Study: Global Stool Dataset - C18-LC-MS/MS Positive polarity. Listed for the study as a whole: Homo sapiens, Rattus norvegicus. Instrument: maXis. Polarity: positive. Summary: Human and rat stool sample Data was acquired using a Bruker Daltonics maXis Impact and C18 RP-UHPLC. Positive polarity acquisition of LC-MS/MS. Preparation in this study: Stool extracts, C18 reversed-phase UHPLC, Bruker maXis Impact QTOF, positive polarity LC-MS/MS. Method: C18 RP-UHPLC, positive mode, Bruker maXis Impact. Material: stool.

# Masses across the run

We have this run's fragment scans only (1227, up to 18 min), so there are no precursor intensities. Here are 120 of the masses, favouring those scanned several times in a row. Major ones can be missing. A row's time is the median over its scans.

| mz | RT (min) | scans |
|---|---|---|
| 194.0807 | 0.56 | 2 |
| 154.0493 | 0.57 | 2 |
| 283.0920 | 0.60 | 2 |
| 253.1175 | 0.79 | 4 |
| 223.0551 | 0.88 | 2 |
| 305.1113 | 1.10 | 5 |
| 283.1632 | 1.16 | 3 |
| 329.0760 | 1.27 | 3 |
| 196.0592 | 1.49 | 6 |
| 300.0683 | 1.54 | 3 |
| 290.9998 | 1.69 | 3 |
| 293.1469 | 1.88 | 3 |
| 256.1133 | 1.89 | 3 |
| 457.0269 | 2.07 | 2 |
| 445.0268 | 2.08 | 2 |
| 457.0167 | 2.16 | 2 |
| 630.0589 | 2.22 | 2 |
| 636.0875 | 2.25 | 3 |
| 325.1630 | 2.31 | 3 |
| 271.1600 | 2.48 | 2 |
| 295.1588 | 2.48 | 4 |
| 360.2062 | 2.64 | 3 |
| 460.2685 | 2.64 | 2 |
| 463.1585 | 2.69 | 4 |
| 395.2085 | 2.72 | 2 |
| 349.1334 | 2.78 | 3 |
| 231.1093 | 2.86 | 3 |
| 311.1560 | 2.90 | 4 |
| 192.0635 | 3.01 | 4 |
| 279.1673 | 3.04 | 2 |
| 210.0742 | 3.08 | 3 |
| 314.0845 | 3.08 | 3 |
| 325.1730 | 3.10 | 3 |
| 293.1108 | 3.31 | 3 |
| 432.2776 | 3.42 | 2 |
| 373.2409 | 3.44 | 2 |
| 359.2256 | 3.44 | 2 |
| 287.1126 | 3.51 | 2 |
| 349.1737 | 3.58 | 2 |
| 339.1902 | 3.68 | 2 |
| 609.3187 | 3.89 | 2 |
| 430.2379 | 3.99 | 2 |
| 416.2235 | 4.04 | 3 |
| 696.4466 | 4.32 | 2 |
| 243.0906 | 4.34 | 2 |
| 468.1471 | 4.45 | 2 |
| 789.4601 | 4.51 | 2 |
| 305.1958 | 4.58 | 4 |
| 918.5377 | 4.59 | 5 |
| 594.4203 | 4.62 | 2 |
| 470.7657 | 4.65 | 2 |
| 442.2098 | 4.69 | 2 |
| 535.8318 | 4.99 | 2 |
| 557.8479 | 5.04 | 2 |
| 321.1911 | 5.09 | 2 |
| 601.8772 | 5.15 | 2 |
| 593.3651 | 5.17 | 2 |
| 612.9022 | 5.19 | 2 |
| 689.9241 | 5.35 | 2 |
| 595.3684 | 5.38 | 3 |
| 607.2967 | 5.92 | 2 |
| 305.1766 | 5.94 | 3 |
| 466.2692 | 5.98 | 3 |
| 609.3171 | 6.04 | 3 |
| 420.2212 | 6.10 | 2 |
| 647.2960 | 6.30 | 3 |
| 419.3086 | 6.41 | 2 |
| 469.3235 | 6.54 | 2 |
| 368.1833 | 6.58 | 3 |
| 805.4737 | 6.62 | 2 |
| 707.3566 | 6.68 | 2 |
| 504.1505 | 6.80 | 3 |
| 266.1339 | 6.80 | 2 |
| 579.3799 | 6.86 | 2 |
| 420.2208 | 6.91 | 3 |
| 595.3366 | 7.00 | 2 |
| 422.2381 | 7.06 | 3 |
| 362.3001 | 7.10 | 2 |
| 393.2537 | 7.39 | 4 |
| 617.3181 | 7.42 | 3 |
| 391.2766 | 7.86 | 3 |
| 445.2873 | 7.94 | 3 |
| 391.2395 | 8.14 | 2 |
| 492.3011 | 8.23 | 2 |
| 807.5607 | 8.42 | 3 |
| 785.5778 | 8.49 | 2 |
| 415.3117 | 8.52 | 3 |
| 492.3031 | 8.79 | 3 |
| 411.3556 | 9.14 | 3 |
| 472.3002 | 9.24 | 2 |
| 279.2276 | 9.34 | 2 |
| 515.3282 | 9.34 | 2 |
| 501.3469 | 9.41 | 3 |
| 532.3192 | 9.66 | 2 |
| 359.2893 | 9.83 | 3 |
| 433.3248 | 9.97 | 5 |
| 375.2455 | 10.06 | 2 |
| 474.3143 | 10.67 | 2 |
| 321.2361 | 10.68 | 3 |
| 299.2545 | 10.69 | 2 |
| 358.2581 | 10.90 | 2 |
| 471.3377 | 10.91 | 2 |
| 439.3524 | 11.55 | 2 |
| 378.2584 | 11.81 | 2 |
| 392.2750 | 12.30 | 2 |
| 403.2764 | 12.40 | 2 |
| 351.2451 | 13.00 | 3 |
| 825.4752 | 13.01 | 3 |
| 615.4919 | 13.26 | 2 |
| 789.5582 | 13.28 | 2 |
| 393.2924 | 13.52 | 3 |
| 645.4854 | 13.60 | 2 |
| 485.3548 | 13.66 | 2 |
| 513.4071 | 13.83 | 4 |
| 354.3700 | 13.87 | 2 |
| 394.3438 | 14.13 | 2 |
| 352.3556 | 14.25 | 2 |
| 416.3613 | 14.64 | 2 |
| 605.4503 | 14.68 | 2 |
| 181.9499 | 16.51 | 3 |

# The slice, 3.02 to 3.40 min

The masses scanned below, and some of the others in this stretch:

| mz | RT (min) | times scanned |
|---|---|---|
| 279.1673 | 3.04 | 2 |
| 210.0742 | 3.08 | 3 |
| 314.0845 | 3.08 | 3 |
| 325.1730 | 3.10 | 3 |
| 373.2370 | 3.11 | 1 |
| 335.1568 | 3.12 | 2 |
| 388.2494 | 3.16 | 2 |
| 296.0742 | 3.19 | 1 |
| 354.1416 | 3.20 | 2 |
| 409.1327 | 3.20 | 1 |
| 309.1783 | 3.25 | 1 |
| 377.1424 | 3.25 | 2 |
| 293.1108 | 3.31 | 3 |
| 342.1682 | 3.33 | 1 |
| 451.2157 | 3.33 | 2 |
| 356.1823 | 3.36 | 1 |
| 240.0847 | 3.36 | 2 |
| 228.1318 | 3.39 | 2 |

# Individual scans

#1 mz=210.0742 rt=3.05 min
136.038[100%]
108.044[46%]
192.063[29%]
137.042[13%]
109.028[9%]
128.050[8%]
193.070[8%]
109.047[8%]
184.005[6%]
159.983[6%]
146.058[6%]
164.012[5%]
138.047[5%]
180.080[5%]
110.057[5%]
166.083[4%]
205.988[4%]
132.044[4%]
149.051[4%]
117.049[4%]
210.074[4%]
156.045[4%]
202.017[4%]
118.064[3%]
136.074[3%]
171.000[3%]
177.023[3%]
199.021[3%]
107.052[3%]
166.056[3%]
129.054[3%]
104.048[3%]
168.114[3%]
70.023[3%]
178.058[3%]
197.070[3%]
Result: Ion C10H12NO4+, likely [M+H]+ of C10H11NO4; structure open. A better scan would help confirm this. Estimated probability 0.71.
Annotated peaks:
210.074: precursor
146.058: C9H8NO+ (loss of CH2O2 + H2O)
136.038: C7H6NO2+ (loss of C3H6O2)
132.044: C8H6NO+ (loss of C2H6O3)
128.050: C9H6N+
109.028: C6H5O2+ (loss of C4H7NO2)
108.044: C6H6NO+ (loss of C4H6O3)

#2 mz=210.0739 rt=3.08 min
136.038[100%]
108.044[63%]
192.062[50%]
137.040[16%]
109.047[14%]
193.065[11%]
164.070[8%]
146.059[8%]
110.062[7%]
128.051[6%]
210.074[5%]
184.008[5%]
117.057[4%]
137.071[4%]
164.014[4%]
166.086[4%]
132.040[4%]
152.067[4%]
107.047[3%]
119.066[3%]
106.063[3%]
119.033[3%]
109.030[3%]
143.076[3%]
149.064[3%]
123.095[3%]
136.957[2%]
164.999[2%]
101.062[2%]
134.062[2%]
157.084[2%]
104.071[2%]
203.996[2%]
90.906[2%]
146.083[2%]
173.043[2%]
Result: [M+H]+ of C10H11NO4; best candidate, uncertain: 2-hydroxy-5-(propanoylamino)benzoic acid, CCC(=O)Nc1ccc(O)c(C(=O)O)c1. Estimated probability 0.67. Likely class: Benzene and substituted derivatives. A better scan would help confirm this.
Candidates for C10H11NO4 [M+H]+, with the chance of each:
0.67 2-hydroxy-5-(propanoylamino)benzoic acid, CCC(=O)Nc1ccc(O)c(C(=O)O)c1
0.33 other
Annotated peaks:
210.074: precursor
164.070: C9H10NO2+ (loss of CH2O2)
146.059: C9H8NO+ (loss of CH2O2 + H2O)
136.038: C7H6NO2+ (loss of C3H6O2)
108.044: C6H6NO+ (loss of C4H6O3)

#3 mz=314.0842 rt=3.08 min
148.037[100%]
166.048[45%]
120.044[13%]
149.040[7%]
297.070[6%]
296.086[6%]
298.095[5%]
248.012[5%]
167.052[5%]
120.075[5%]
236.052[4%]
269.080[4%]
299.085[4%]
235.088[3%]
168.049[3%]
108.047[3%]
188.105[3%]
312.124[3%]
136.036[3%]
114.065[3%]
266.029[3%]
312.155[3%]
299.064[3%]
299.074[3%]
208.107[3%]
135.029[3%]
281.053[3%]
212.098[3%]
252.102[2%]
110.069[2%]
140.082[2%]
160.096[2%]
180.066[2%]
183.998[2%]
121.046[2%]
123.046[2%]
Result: Ion C13H16NO8+, likely [M+H]+ of C13H15NO8; structure open. Estimated probability 0.93.
Annotated peaks:
166.048: C8H8NO3+ (loss of C5H8O5)
120.044: C7H6NO+ (loss of C6H10O7)

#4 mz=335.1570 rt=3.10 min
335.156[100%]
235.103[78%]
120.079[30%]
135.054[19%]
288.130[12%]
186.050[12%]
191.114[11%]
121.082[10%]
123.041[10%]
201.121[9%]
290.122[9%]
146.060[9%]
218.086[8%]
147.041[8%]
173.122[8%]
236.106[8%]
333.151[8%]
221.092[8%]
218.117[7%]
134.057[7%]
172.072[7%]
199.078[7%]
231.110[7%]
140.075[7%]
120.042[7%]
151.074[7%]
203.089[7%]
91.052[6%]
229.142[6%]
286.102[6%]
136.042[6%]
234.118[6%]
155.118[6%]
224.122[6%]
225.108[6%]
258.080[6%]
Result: Tentative composition C17H23N2O5+. A better scan would help confirm this.

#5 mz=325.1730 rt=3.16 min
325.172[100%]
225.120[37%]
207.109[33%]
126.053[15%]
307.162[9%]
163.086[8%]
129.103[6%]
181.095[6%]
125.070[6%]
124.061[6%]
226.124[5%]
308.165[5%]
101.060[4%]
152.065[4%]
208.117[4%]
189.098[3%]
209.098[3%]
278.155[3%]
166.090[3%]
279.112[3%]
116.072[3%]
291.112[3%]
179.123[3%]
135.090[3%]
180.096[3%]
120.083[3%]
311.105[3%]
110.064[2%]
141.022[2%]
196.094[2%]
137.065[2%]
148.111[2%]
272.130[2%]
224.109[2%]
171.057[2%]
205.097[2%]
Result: Tentative composition C16H25N2O5+. A better scan would help confirm this.

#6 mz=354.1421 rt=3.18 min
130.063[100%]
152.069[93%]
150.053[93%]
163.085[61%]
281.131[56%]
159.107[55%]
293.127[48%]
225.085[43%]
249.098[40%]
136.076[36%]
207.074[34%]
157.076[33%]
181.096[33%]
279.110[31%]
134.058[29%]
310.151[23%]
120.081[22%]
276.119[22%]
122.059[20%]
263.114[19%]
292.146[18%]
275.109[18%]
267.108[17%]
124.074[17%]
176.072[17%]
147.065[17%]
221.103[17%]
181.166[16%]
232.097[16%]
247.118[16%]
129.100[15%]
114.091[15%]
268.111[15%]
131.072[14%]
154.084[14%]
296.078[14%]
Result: Ion C19H20N3O4+, likely [M+H]+ of C19H19N3O4; structure open. Estimated probability 0.81.
Candidates for C19H19N3O4 [M+H]+, with the chance of each:
0.46 Cc1ncc(CO)c(C2NC(C(=O)O)Cc3c2[nH]c2ccccc32)c1O
0.09 Cc1ncc(CO)c(C=NC(Cc2c[nH]c3ccccc23)C(=O)O)c1O
0.03 O=C(O)C1=CC(=CC=NC(Cc2c[nH]c3ccccc23)C(=O)O)CCN1
0.42 other
Annotated peaks:
293.127: C18H17N2O2+ (loss of CH3NO2)
292.146: C18H18N3O+ (loss of CH2O3)
279.110: C17H15N2O2+ (loss of C2H5NO2)
232.097: C13H14NO3+ (loss of C6H6N2O)
225.085: C10H13N2O4+ (loss of C9H7N)
207.074: C10H11N2O3+ (loss of C9H9NO)
181.096: C9H13N2O2+ (loss of C10H7NO2)
157.076: C10H9N2+ (loss of C9H11NO4)
152.069: C8H10NO2+
147.065: C6H11O4+
136.076: C8H10NO+
124.074: C7H10NO+
122.059: C7H8NO+
120.081: C8H10N+
114.091: C6H12NO+

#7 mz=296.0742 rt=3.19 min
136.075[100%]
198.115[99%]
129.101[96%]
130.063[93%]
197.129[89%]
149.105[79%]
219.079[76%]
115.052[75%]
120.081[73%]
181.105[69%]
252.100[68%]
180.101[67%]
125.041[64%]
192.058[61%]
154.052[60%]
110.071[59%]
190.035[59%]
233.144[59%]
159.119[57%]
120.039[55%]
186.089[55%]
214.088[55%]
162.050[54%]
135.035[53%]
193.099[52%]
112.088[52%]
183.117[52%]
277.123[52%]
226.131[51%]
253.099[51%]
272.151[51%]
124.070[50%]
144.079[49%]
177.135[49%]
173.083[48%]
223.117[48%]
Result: Tentative composition C13H14NO7+. Another ion of the same compound would help confirm this. Some main peaks are unassigned, so the spectrum may be mixed.

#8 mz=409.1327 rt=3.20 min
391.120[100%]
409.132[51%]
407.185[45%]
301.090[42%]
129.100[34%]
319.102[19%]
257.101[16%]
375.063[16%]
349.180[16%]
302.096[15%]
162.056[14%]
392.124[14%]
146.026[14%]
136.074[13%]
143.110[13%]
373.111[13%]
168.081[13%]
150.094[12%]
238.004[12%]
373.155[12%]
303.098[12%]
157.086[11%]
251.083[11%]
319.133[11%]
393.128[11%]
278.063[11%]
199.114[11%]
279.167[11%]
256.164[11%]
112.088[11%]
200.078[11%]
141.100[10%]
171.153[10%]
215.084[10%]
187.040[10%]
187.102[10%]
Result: Neutral losses: H2O to 391.120, HCl to 373.155, 2 H2O to 373.111. No formula scored well. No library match.

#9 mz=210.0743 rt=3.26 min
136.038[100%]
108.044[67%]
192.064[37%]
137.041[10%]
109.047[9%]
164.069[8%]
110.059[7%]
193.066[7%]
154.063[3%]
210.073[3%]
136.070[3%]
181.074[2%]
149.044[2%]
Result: Likely 2-hydroxy-5-(propanoylamino)benzoic acid, CCC(=O)Nc1ccc(O)c(C(=O)O)c1 (C10H11NO4, [M+H]+). Estimated probability 0.79. Likely class: Benzene and substituted derivatives.
Candidates for C10H11NO4 [M+H]+, with the chance of each:
0.79 2-hydroxy-5-(propanoylamino)benzoic acid, CCC(=O)Nc1ccc(O)c(C(=O)O)c1
0.21 other
Annotated peaks:
192.064: C10H10NO3+ (loss of H2O)
164.069: C9H10NO2+ (loss of CH2O2)
136.038: C7H6NO2+ (loss of C3H6O2)
110.059: C6H8NO+ (loss of C4H4O3)
108.044: C6H6NO+ (loss of C4H6O3)

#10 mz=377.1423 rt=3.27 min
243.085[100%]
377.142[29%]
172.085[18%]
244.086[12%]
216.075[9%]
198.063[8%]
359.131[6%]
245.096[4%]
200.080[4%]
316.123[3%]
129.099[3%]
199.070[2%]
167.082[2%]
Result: Riboflavin, Cc1cc2nc3c(=O)[nH]c(=O)nc-3n(CC(O)C(O)C(O)CO)c2cc1C; C17H20N4O6, [M+H]+. No standard was run. Estimated probability 0.92. Likely class: Pteridines and derivatives.
Candidates for C17H20N4O6 [M+H]+, with the chance of each:
0.92 Riboflavin, Cc1cc2nc3c(=O)[nH]c(=O)nc-3n(CC(O)C(O)C(O)CO)c2cc1C
0.08 other
Annotated peaks:
377.142: precursor
359.131: C17H19N4O5+ (loss of H2O)
216.075: C11H10N3O2+ (loss of C6H11NO4)

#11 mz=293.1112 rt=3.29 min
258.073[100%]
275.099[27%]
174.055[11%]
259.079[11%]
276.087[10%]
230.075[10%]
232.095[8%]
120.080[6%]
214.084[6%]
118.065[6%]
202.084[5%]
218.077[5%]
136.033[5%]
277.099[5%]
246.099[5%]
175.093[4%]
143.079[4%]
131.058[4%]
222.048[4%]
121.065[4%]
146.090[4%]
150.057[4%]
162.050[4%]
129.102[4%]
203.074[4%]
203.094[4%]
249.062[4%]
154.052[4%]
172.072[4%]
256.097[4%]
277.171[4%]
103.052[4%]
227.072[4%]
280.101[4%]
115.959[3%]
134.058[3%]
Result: Tentative composition C14H17N2O5+. A better scan would help confirm this.

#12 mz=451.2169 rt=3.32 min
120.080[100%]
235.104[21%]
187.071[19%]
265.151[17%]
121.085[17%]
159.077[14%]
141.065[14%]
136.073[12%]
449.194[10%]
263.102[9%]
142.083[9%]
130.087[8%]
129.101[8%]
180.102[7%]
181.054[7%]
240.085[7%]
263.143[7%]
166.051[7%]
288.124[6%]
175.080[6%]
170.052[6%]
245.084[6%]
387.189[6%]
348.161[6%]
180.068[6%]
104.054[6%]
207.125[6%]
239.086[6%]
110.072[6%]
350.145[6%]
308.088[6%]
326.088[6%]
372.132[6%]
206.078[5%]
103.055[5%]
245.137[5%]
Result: Fragments with one fitting formula: 130.087 C6H12NO2+, 103.055 C8H7+. No formula scored well. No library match.

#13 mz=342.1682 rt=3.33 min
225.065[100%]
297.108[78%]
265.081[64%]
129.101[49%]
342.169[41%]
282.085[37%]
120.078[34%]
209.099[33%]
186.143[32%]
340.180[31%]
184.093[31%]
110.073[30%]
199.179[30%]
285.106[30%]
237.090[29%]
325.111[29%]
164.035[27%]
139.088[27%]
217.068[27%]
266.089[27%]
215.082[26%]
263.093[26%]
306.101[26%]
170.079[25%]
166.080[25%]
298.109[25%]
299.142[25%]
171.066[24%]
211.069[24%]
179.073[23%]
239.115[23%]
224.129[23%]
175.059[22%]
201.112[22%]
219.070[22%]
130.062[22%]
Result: Ion formula C20H24NO4+; adduct and structure open. A better scan would help confirm this. Some main peaks are unassigned, so the spectrum may be mixed.

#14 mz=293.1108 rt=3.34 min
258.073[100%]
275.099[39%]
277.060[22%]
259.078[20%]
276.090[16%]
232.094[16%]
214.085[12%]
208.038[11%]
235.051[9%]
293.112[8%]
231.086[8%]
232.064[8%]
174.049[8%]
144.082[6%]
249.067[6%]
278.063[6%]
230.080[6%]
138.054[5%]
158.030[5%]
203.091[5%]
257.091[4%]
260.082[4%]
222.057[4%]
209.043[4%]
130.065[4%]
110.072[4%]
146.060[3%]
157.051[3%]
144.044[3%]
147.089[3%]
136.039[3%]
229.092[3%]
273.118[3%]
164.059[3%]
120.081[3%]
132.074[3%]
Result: Tentative composition C14H17N2O5+. A better scan would help confirm this. Estimated probability 0.87.
Annotated peaks:
293.112: precursor
258.073: C14H12NO4+ (loss of H2O + NH3)
230.080: C13H12NO3+ (loss of CH5NO2)
214.085: C13H12NO2+ (loss of CH5NO3)
144.082: C10H10N+ (loss of C4H7NO5)
138.054: C7H8NO2+ (loss of C7H9NO3)

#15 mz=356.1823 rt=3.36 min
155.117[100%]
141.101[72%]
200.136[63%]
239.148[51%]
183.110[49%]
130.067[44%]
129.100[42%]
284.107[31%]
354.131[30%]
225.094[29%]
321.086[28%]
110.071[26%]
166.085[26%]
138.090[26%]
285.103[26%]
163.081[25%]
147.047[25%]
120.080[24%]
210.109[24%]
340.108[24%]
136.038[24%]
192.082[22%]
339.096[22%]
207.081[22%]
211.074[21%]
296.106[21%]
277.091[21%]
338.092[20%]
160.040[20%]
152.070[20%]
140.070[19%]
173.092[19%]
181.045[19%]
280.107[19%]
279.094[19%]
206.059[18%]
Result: Tentative composition C21H26NO4+. A better scan would help confirm this. Some main peaks are unassigned, so the spectrum may be mixed.

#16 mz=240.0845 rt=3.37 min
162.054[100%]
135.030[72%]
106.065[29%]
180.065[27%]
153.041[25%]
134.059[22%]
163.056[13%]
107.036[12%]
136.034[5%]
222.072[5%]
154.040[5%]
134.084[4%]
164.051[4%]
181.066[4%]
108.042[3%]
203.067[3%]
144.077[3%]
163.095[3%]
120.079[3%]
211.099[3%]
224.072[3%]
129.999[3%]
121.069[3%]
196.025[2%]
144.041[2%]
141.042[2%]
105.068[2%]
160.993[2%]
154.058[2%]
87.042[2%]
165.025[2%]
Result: Ion C11H14NO5+, likely [M+H]+ of C11H13NO5; structure open. Estimated probability 0.98. Likely class: Carboxylic acids and derivatives.
Annotated peaks:
180.065: C9H10NO3+ (loss of C2H4O2)
162.054: C9H8NO2+ (loss of C2H6O3)
134.059: C8H8NO+ (loss of C3H6O4)
106.065: C7H8N+ (loss of C4H6O5)

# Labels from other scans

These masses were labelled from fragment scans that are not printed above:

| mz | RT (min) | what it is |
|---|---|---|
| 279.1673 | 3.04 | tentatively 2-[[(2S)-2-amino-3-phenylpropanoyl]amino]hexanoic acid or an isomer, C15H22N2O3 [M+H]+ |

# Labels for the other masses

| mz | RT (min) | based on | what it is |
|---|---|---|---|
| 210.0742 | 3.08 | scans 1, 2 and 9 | likely 2-hydroxy-5-(propanoylamino)benzoic acid, C10H11NO4 [M+H]+ |
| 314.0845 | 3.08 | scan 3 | probably C13H15NO8 [M+H]+ |
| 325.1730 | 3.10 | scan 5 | tentatively C16H25N2O5+ |
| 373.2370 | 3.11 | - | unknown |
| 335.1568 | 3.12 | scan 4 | tentatively C17H23N2O5+ |
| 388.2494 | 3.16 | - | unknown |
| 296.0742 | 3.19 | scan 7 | tentatively C13H14NO7+ (the spectrum may be mixed) |
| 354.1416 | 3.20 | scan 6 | probably C19H19N3O4 [M+H]+ |
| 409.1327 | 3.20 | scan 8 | unknown |
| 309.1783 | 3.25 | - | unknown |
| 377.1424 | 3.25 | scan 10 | Riboflavin, C17H20N4O6 [M+H]+ |
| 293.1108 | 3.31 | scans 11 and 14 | tentatively C14H17N2O5+ |
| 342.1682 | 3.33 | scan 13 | probably C20H24NO4+ (the spectrum may be mixed) |
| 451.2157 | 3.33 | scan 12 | unknown |
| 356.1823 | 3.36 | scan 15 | tentatively C21H26NO4+ (the spectrum may be mixed) |
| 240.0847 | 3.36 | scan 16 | probably C11H13NO5 [M+H]+ |
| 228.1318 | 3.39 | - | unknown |